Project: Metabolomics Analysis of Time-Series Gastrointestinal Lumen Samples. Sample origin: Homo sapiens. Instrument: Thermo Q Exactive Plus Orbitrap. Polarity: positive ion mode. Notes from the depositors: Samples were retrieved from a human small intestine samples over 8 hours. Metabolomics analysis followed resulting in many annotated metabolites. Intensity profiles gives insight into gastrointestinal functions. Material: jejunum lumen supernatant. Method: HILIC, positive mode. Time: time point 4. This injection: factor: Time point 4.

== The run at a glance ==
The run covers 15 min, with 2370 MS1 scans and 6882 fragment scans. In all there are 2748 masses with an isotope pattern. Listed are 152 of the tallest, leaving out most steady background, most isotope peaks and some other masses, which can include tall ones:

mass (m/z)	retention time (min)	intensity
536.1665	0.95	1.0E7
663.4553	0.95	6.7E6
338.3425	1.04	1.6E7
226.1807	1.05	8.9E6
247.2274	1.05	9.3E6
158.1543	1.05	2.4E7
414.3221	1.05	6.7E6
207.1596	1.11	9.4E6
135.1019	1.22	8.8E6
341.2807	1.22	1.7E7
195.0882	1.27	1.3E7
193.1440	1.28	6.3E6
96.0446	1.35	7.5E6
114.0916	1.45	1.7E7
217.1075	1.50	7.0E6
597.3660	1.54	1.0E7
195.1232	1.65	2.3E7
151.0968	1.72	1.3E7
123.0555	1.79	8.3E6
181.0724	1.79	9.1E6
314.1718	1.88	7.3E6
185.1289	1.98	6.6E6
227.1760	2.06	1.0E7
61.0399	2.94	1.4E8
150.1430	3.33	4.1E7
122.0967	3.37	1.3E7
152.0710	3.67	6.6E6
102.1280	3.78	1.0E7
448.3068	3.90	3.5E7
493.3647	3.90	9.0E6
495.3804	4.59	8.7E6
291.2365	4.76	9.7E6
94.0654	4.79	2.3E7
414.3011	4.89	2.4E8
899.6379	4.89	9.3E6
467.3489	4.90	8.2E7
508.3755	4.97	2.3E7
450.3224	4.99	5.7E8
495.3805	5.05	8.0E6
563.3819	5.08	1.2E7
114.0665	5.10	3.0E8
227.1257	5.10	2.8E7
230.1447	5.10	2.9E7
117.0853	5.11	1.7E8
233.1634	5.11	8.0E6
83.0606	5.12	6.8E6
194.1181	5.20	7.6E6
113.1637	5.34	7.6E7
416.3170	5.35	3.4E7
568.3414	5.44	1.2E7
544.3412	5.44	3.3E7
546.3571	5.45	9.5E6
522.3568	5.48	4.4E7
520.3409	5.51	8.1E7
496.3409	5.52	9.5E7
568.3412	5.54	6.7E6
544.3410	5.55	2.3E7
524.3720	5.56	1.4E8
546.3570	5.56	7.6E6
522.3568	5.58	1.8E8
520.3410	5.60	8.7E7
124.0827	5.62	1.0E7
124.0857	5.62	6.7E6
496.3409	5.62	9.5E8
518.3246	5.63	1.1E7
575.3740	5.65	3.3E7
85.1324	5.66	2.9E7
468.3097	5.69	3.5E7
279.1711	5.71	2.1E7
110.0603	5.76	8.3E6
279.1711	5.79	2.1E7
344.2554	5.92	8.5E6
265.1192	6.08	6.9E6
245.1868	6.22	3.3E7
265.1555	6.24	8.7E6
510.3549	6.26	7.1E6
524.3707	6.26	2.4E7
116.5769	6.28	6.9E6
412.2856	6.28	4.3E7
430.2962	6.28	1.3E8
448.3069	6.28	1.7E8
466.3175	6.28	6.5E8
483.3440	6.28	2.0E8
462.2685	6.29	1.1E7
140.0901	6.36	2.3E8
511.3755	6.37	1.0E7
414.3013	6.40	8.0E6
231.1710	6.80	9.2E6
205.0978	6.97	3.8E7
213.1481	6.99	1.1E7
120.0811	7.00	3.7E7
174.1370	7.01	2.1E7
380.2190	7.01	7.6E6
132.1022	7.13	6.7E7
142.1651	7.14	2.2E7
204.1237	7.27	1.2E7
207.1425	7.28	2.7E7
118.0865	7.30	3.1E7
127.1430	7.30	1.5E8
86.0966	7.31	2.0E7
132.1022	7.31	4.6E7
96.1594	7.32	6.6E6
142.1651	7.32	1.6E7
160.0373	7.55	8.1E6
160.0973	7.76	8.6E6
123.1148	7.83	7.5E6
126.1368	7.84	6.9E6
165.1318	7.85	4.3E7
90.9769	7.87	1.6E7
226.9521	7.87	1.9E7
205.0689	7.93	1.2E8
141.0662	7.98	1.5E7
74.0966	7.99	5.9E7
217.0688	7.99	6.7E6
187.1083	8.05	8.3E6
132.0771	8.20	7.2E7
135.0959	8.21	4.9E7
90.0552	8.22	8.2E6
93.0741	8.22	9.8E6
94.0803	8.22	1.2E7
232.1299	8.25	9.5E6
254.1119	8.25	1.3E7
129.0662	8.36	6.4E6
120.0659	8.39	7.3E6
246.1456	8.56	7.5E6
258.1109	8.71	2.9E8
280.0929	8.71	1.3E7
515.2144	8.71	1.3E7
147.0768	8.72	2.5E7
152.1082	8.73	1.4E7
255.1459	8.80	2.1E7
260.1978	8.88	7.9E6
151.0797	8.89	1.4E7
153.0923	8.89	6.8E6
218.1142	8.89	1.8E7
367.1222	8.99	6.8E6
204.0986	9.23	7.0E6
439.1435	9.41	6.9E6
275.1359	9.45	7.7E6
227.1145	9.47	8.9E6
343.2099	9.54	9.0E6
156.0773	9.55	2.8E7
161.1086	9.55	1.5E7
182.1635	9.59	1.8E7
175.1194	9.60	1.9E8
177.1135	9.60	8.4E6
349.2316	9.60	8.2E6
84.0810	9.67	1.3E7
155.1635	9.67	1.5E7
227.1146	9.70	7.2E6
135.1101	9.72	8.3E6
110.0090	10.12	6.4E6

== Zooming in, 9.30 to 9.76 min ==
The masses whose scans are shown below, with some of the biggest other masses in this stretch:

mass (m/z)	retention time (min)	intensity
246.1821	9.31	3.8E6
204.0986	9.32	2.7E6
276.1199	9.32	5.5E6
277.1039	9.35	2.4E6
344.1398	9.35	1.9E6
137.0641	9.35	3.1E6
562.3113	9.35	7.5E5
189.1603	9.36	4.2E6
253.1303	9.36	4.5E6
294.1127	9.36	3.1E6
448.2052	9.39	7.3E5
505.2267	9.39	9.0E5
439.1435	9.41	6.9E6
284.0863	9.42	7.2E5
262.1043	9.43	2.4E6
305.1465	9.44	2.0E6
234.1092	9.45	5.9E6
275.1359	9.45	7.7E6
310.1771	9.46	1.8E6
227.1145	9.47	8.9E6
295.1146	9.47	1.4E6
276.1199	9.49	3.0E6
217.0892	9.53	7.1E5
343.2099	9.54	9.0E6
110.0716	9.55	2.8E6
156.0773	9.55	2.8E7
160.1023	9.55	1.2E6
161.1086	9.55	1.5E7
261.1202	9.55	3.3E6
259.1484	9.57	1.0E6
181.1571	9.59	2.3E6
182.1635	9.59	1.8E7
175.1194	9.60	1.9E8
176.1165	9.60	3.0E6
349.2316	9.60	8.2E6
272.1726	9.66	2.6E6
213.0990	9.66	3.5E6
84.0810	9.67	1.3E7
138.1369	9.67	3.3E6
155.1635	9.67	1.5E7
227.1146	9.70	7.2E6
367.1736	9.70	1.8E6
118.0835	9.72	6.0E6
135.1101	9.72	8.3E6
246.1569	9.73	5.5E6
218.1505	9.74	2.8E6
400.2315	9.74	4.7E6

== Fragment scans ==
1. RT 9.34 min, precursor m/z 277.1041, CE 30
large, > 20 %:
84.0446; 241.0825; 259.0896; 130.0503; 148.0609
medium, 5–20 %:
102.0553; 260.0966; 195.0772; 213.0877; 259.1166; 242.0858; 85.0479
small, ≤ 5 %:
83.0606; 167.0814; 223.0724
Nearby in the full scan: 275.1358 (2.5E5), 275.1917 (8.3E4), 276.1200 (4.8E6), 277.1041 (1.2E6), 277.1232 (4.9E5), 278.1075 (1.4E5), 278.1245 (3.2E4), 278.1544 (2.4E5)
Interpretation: Likely formula C10H16N2O7 ([M+H]+, ion C10H17N2O7+). (p = 0.92). Class: Carboxylic acids and derivatives.
Assigned peaks: m/z 241.0825 C10H13N2O5+; m/z 213.0877 C9H13N2O4+; m/z 195.0772 C9H11N2O3+; m/z 167.0814 C8H11N2O2+; m/z 148.0609 C5H10NO4+; m/z 130.0503 C5H8NO3+; m/z 102.0553 C4H8NO2+; m/z 84.0446 C4H6NO+; m/z 83.0606 C4H7N2+
Structure candidates for C10H16N2O7 [M+H]+, most likely first: 0.19 Glu-glu, NC(CCC(=O)O)C(=O)NC(CCC(=O)O)C(=O)O; 0.04 .gamma.-Glutamyl-L-glutamic Acid, NC(CCC(=O)NC(CCC(=O)O)C(=O)O)C(=O)O; 0.77 none of these

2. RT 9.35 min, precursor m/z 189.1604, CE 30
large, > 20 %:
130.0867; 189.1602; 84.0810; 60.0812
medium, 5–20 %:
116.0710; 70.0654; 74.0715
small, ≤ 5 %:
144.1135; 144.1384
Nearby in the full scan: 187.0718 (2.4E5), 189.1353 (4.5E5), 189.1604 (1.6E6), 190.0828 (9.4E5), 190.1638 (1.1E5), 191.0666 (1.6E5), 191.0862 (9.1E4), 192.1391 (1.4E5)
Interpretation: Ion formula C9H21N2O2+; adduct and structure open. (p = 1.00). Class: Carboxylic acids and derivatives.
Assigned peaks: m/z 189.1602 precursor; m/z 130.0867 C6H12NO2+; m/z 116.0710 C5H10NO2+; m/z 84.0810 C5H10N+; m/z 70.0654 C4H8N+; m/z 60.0812 C3H10N+

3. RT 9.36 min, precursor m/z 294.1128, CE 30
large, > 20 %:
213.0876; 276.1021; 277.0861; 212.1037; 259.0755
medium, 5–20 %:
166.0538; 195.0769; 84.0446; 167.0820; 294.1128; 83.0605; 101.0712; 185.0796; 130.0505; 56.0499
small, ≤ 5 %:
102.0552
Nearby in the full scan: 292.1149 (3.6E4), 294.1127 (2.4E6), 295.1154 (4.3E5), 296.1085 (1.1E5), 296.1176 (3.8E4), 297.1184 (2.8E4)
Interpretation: Likely formula C10H19N3O5S ([M+H]+, ion C10H20N3O5S+). (p = 1.00). Class: Carboxylic acids and derivatives.
Assigned peaks: m/z 294.1128 precursor; m/z 277.0861 C10H17N2O5S+; m/z 276.1021 C10H18N3O4S+; m/z 259.0755 C10H15N2O4S+; m/z 213.0876 C9H13N2O4+; m/z 212.1037 C9H14N3O3+; m/z 195.0769 C9H11N2O3+; m/z 167.0820 C8H11N2O2+; m/z 166.0538 C5H12NO3S+; m/z 130.0505 C5H8NO3+; m/z 102.0552 C4H8NO2+; m/z 101.0712 C4H9N2O+; m/z 84.0446 C4H6NO+; m/z 83.0605 C4H7N2+; m/z 56.0499 C3H6N+
Structure candidates for C10H19N3O5S [M+H]+, most likely first: 0.18 CS(=O)CCC(NC(=O)C(N)CCC(N)=O)C(=O)O; 0.82 none of these

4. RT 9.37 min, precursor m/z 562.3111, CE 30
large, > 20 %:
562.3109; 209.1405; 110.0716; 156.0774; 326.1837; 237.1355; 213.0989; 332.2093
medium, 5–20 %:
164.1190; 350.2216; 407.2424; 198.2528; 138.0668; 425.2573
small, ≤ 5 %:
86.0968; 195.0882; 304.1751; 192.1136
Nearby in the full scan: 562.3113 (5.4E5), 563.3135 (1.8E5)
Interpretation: Likely formula C25H39N9O6 ([M+H]+, ion C25H40N9O6+). (p = 0.99). Class: Polypeptides.
Assigned peaks: m/z 562.3109 precursor; m/z 332.2093 C17H26N5O2+; m/z 237.1355 C11H17N4O2+; m/z 213.0989 C8H13N4O3+; m/z 209.1405 C10H17N4O+; m/z 164.1190 C9H14N3+; m/z 156.0774 C6H10N3O2+; m/z 138.0668 C6H8N3O+; m/z 110.0716 C5H8N3+; m/z 86.0968 C5H12N+
Structure candidates for C25H39N9O6 [M+H]+, most likely first: 0.14 CC(C)CC(NC(=O)C(NC(=O)C(N)Cc1cnc[nH]1)C(C)C)C(=O)NCC(=O)NC(Cc1cnc[nH]1)C(=O)O (in silico); 0.04 CCC(C)C(NC(=O)C(NC(=O)C(N)Cc1cnc[nH]1)C(C)C)C(=O)NCC(=O)NC(Cc1cnc[nH]1)C(=O)O (in silico); 0.82 none of these

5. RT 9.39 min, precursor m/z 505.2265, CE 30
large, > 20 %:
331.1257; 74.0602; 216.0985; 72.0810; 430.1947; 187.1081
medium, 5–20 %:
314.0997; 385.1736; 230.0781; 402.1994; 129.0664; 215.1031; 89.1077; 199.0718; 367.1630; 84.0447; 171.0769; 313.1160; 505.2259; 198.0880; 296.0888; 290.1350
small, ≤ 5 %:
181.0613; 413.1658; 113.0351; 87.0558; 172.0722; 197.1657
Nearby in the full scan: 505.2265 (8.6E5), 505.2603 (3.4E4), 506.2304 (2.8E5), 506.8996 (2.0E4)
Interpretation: Likely formula C19H32N6O10 ([M+H]+, ion C19H33N6O10+). (p = 1.00). Class: Carboxylic acids and derivatives.
Assigned peaks: m/z 505.2259 precursor; m/z 430.1947 C17H28N5O8+; m/z 402.1994 C16H28N5O7+; m/z 385.1736 C16H25N4O7+; m/z 367.1630 C16H23N4O6+; m/z 331.1257 C12H19N4O7+; m/z 314.0997 C12H16N3O7+; m/z 296.0888 C12H14N3O6+; m/z 290.1350 C11H20N3O6+; m/z 230.0781 C8H12N3O5+; m/z 216.0985 C8H14N3O4+; m/z 215.1031 C9H15N2O4+; m/z 199.0718 C8H11N2O4+; m/z 198.0880 C8H12N3O3+; m/z 197.1657 C11H21N2O+; m/z 187.1081 C8H15N2O3+; m/z 181.0613 C8H9N2O3+; m/z 172.0722 C6H10N3O3+; m/z 171.0769 C7H11N2O3+; m/z 129.0664 C5H9N2O2+; m/z 113.0351 C4H5N2O2+; m/z 89.1077 C4H13N2+; m/z 87.0558 C3H7N2O+; m/z 84.0447 C4H6NO+; m/z 74.0602 C3H8NO+; m/z 72.0810 C4H10N+
Structure candidates for C19H32N6O10 [M+H]+, most likely first: 0.20 CC(C)C(NC(=O)C(CC(=O)O)NC(=O)C(CC(N)=O)NC(=O)C(N)C(C)O)C(=O)NCC(=O)O (in silico); 0.80 none of these

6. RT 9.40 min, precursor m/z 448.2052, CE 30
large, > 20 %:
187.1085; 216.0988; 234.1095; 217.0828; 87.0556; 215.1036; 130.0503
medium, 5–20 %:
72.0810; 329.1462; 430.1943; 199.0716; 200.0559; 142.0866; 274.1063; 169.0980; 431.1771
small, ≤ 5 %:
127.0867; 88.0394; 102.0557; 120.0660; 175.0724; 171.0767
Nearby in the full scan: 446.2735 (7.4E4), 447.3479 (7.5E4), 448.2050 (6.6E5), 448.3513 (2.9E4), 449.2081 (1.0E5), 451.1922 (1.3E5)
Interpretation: Likely formula C17H29N5O9 ([M+H]+, ion C17H30N5O9+). (p = 1.00). Class: Polypeptides.
Assigned peaks: m/z 431.1771 C17H27N4O9+; m/z 430.1943 C17H28N5O8+; m/z 329.1462 C13H21N4O6+; m/z 234.1095 C8H16N3O5+; m/z 217.0828 C8H13N2O5+; m/z 216.0988 C8H14N3O4+; m/z 215.1036 C9H15N2O4+; m/z 200.0559 C8H10NO5+; m/z 199.0716 C8H11N2O4+; m/z 187.1085 C8H15N2O3+; m/z 169.0980 C8H13N2O2+; m/z 142.0866 C7H12NO2+; m/z 130.0503 C5H8NO3+; m/z 127.0867 C6H11N2O+; m/z 88.0394 C3H6NO2+; m/z 87.0556 C3H7N2O+; m/z 72.0810 C4H10N+
Structure candidates for C17H29N5O9 [M+H]+, most likely first: 0.18 CC(C)C(NC(=O)C(N)CC(=O)O)C(=O)NC(CC(N)=O)C(=O)NC(C(=O)O)C(C)O (in silico); 0.82 none of these

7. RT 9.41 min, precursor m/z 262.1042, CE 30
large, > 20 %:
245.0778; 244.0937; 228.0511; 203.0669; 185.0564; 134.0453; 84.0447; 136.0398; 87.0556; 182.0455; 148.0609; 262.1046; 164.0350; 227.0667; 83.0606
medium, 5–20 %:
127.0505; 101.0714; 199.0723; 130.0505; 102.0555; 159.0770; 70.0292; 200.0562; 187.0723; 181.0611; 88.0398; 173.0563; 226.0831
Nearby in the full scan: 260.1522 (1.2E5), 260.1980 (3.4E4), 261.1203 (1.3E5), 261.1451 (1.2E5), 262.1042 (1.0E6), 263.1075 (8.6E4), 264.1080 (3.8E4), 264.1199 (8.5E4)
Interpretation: Likely formula C9H15N3O6 ([M+H]+, ion C9H16N3O6+). (p = 1.00). Class: Carboxylic acids and derivatives.
Assigned peaks: m/z 262.1046 precursor; m/z 245.0778 C9H13N2O6+; m/z 244.0937 C9H14N3O5+; m/z 227.0667 C9H11N2O5+; m/z 226.0831 C9H12N3O4+; m/z 203.0669 C7H11N2O5+; m/z 200.0562 C8H10NO5+; m/z 199.0723 C8H11N2O4+; m/z 187.0723 C7H11N2O4+; m/z 185.0564 C7H9N2O4+; m/z 182.0455 C8H8NO4+; m/z 181.0611 C8H9N2O3+; m/z 173.0563 C6H9N2O4+; m/z 164.0350 C8H6NO3+; m/z 159.0770 C6H11N2O3+; m/z 148.0609 C5H10NO4+; m/z 136.0398 C7H6NO2+; m/z 134.0453 C4H8NO4+; m/z 130.0505 C5H8NO3+; m/z 127.0505 C5H7N2O2+; m/z 102.0555 C4H8NO2+; m/z 101.0714 C4H9N2O+; m/z 88.0398 C3H6NO2+; m/z 87.0556 C3H7N2O+; m/z 84.0447 C4H6NO+; m/z 83.0606 C4H7N2+; m/z 70.0292 C3H4NO+
Structure candidates for C9H15N3O6 [M+H]+, most likely first: 0.22 Gln-Asp, NC(=O)CCC(N)C(=O)NC(CC(=O)O)C(=O)O; 0.16 Asn-Glu, NC(=O)CC(N)C(=O)NC(CCC(=O)O)C(=O)O; 0.08 aspartylglutamine, NC(=O)CCC(NC(=O)C(N)CC(=O)O)C(=O)O; 0.03 glu-asn, NC(=O)CC(NC(=O)C(N)CCC(=O)O)C(=O)O; 0.51 none of these

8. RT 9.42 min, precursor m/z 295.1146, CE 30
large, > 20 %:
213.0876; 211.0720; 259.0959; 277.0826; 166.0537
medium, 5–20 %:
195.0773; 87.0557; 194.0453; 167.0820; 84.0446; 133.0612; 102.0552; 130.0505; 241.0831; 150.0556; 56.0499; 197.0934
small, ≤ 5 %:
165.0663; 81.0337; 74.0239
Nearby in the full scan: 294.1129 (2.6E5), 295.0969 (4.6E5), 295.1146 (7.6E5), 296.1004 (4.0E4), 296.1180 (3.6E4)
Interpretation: Likely formula C10H18N2O8 ([M+H]+, ion C10H19N2O8+). (p = 0.93).
Assigned peaks: m/z 241.0831 C10H13N2O5+; m/z 213.0876 C9H13N2O4+; m/z 211.0720 C9H11N2O4+; m/z 197.0934 C9H13N2O3+; m/z 195.0773 C9H11N2O3+; m/z 194.0453 C9H8NO4+; m/z 167.0820 C8H11N2O2+; m/z 165.0663 C8H9N2O2+; m/z 150.0556 C8H8NO2+; m/z 133.0612 C4H9N2O3+; m/z 130.0505 C5H8NO3+; m/z 102.0552 C4H8NO2+; m/z 87.0557 C3H7N2O+; m/z 84.0446 C4H6NO+; m/z 81.0337 C5H5O+; m/z 74.0239 C2H4NO2+; m/z 56.0499 C3H6N+
Structure candidates for C10H18N2O8 [M+H]+, most likely first: 0.21 Fructose-asparagine, NC(=O)CC(NCC(=O)C(O)C(O)C(O)CO)C(=O)O; 0.04 NC(=O)CC(NCC1(O)OCC(O)C(O)C1O)C(=O)O; 0.04 NC(=O)CC(NC(C=O)C(O)C(O)C(O)CO)C(=O)O (in silico); 0.71 none of these

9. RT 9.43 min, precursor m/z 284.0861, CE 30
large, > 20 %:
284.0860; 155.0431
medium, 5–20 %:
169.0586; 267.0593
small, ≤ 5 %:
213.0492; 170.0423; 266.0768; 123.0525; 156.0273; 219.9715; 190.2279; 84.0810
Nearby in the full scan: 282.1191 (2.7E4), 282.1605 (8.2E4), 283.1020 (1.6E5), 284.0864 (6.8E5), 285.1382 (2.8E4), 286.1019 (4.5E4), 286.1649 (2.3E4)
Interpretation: Elutes with scan 7, and the two masses fit one molecule, C9H15N3O6, as [M+H]+ there and [M+Na]+ here. The ion is then C9H15N3NaO6+.
Assigned peaks: m/z 284.0860 precursor; m/z 267.0593 C9H12N2NaO6+; m/z 213.0492 C6H10N2NaO5+; m/z 170.0423 C5H9NNaO4+; m/z 169.0586 C5H10N2NaO3+; m/z 156.0273 C4H7NNaO4+; m/z 155.0431 C4H8N2NaO3+; m/z 123.0525 C4H8N2NaO+; m/z 84.0810 C5H10N+

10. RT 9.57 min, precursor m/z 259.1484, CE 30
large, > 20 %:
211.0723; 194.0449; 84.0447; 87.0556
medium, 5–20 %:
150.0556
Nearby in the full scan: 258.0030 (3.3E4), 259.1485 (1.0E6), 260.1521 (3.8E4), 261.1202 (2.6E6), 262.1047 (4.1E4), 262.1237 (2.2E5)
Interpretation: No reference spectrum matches. No confident formula. Small ions: 87.0556 C3H7N2O+, 84.0447 C4H6NO+. Commonly read as 84.0447 (glutamate or glutamine fragment), though other structures fit.

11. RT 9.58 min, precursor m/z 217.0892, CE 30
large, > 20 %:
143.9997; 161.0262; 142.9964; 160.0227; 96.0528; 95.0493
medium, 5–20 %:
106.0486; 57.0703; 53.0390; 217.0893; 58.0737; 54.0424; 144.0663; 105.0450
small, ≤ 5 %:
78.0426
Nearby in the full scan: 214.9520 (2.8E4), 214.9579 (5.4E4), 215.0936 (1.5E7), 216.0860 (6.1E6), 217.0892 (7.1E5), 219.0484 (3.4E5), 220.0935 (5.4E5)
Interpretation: Likely magnesium adduct ion: MgC4H16N3O4Na+. (p = 0.55)

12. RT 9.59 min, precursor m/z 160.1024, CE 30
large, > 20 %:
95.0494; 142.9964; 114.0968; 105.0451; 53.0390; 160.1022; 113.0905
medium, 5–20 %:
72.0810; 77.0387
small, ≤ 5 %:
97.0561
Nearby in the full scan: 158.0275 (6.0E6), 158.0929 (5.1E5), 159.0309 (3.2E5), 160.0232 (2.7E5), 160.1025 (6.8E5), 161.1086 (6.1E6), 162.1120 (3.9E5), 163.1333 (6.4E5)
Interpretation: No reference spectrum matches. No confident formula. Precursor loses CH2O2 to 114.0968.

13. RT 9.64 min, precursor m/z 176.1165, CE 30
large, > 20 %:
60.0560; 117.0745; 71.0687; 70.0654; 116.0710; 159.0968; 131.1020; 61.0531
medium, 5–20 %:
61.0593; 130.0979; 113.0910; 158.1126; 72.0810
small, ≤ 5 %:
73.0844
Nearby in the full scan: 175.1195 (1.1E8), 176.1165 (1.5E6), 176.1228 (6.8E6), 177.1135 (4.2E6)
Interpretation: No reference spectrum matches. No confident formula. Small ions: 130.0979 C5H12N3O+, 116.0710 C5H10NO2+, 72.0810 C4H10N+, 70.0654 C4H8N+. Commonly read as 70.0654 (proline immonium), though other structures fit. The spectrum may be mixed.

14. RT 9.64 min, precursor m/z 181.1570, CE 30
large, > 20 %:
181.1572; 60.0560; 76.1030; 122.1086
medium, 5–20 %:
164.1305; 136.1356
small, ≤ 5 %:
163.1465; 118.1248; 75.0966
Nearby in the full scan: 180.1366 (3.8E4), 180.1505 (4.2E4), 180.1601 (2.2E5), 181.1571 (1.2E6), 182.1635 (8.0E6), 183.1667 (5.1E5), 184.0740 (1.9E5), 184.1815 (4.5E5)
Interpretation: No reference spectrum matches. No confident formula. Precursor loses NH3 to 164.1305, CH3NO to 136.1356.

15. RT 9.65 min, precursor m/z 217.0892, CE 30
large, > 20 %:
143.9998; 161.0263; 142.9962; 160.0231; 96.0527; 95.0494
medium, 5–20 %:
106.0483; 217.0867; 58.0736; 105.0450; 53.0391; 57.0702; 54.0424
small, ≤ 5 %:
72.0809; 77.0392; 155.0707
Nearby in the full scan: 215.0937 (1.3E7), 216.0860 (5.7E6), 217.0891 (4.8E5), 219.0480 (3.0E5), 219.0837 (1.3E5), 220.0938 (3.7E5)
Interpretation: Likely magnesium adduct ion: MgC4H16N3O4Na+. (p = 0.55)

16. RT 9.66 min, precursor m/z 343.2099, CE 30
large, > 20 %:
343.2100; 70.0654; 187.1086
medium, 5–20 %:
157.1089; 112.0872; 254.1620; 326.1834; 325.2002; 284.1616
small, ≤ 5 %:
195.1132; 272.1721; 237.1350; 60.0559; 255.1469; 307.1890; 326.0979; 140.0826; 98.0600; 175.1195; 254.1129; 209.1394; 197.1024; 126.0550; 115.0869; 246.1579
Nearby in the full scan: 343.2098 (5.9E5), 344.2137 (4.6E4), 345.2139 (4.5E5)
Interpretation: Tentatively Arg-Pro-Ala, CC(NC(=O)C1CCCN1C(=O)C(N)CCCN=C(N)N)C(=O)O or a related isomer (C14H26N6O4, [M+H]+). (p = 0.51).
Assigned peaks: m/z 343.2100 precursor; m/z 326.1834 C14H24N5O4+; m/z 307.1890 C14H23N6O2+; m/z 284.1616 C13H22N3O4+; m/z 272.1721 C11H22N5O3+; m/z 254.1620 C11H20N5O2+; m/z 237.1350 C11H17N4O2+; m/z 209.1394 C10H17N4O+; m/z 195.1132 C10H15N2O2+; m/z 187.1086 C8H15N2O3+; m/z 175.1195 C6H15N4O2+; m/z 157.1089 C6H13N4O+; m/z 140.0826 C6H10N3O+; m/z 126.0550 C6H8NO2+; m/z 112.0872 C5H10N3+; m/z 98.0600 C5H8NO+; m/z 70.0654 C4H8N+
Structure candidates for C14H26N6O4 [M+H]+, most likely first: 0.35 Arg-Pro-Ala, CC(NC(=O)C1CCCN1C(=O)C(N)CCCN=C(N)N)C(=O)O; 0.65 none of these

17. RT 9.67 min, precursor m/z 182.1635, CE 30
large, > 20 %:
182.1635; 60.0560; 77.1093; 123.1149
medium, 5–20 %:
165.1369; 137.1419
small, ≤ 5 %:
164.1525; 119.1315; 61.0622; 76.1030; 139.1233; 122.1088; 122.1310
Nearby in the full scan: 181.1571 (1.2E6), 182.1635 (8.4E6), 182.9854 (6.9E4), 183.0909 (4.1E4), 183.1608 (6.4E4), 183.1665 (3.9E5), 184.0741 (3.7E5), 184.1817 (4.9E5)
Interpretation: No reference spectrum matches. No confident formula. Precursor loses NH3 to 165.1369, CH3NO to 137.1419.

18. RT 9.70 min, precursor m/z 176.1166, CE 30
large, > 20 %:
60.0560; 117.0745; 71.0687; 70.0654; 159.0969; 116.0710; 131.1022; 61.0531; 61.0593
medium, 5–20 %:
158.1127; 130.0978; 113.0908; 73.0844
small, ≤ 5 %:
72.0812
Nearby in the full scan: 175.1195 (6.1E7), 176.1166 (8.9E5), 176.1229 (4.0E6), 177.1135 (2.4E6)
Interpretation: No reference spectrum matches. No confident formula. Small ions: 116.0710 C5H10NO2+, 70.0654 C4H8N+. Commonly read as 70.0654 (proline immonium), though other structures fit. The spectrum may be mixed.

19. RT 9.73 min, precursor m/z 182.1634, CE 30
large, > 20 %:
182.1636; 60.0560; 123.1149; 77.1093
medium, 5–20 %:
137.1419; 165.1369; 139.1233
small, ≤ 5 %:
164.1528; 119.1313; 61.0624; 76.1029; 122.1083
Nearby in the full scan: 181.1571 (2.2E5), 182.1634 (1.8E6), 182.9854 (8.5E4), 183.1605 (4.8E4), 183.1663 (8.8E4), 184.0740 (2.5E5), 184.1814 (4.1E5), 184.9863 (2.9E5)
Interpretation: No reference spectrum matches. No confident formula. Precursor loses NH3 to 165.1369, CH3NO to 137.1419.

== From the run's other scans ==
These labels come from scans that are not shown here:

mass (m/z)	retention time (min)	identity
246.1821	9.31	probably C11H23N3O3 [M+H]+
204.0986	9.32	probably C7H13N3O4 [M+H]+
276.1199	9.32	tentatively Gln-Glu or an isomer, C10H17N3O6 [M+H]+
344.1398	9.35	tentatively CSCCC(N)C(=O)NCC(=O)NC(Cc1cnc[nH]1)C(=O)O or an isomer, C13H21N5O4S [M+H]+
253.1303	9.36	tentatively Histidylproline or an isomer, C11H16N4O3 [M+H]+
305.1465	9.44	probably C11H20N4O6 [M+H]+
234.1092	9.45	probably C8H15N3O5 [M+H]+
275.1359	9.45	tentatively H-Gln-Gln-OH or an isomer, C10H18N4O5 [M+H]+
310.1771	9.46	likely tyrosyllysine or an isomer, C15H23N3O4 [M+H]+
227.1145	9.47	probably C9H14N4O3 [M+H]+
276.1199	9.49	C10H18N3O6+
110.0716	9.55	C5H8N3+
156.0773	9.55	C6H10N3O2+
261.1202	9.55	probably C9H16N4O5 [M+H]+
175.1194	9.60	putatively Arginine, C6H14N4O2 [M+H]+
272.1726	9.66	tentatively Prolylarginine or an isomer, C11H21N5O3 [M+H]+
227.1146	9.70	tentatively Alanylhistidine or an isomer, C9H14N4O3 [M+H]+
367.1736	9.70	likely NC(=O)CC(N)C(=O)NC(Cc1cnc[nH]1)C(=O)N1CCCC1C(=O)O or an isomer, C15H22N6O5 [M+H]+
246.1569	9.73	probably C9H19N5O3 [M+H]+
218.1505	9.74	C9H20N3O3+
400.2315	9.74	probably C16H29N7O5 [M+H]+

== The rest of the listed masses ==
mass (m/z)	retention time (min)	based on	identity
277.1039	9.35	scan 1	probably C10H16N2O7 [M+H]+
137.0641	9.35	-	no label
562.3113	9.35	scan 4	probably C25H39N9O6 [M+H]+
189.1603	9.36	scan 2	C9H21N2O2+
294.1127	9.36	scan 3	probably C10H19N3O5S [M+H]+
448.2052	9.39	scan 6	probably C17H29N5O9 [M+H]+
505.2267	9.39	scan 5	probably C19H32N6O10 [M+H]+
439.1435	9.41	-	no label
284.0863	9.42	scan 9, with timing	probably [M+Na]+ of the molecule that gives 262.1043 (C9H15N3O6)
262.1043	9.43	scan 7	probably C9H15N3O6 [M+H]+
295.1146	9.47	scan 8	probably C10H18N2O8 [M+H]+
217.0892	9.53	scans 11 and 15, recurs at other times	probably a magnesium adduct ion (perhaps background, or a peak's tail)
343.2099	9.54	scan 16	tentatively Arg-Pro-Ala or an isomer, C14H26N6O4 [M+H]+
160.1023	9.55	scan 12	no label
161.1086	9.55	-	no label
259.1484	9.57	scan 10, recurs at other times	no label (perhaps background, or a peak's tail)
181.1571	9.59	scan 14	no label
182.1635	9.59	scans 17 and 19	no label
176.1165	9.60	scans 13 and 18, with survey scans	probably an isotope peak of 175.1194
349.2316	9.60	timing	probably [2M+H]+ of the molecule that gives 175.1194 (putatively Arginine)
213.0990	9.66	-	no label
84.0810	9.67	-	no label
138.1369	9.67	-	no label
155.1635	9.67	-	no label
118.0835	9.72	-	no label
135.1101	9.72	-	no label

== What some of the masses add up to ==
- At 9.43 min, 2 masses probably come from one molecule, C9H15N3O6: 262.1043 [M+H]+ and 284.0863 [M+Na]+.
- At 9.60 min, 2 masses probably come from one molecule, putatively Arginine (C6H14N4O2): 175.1194 [M+H]+ and 349.2316 [2M+H]+.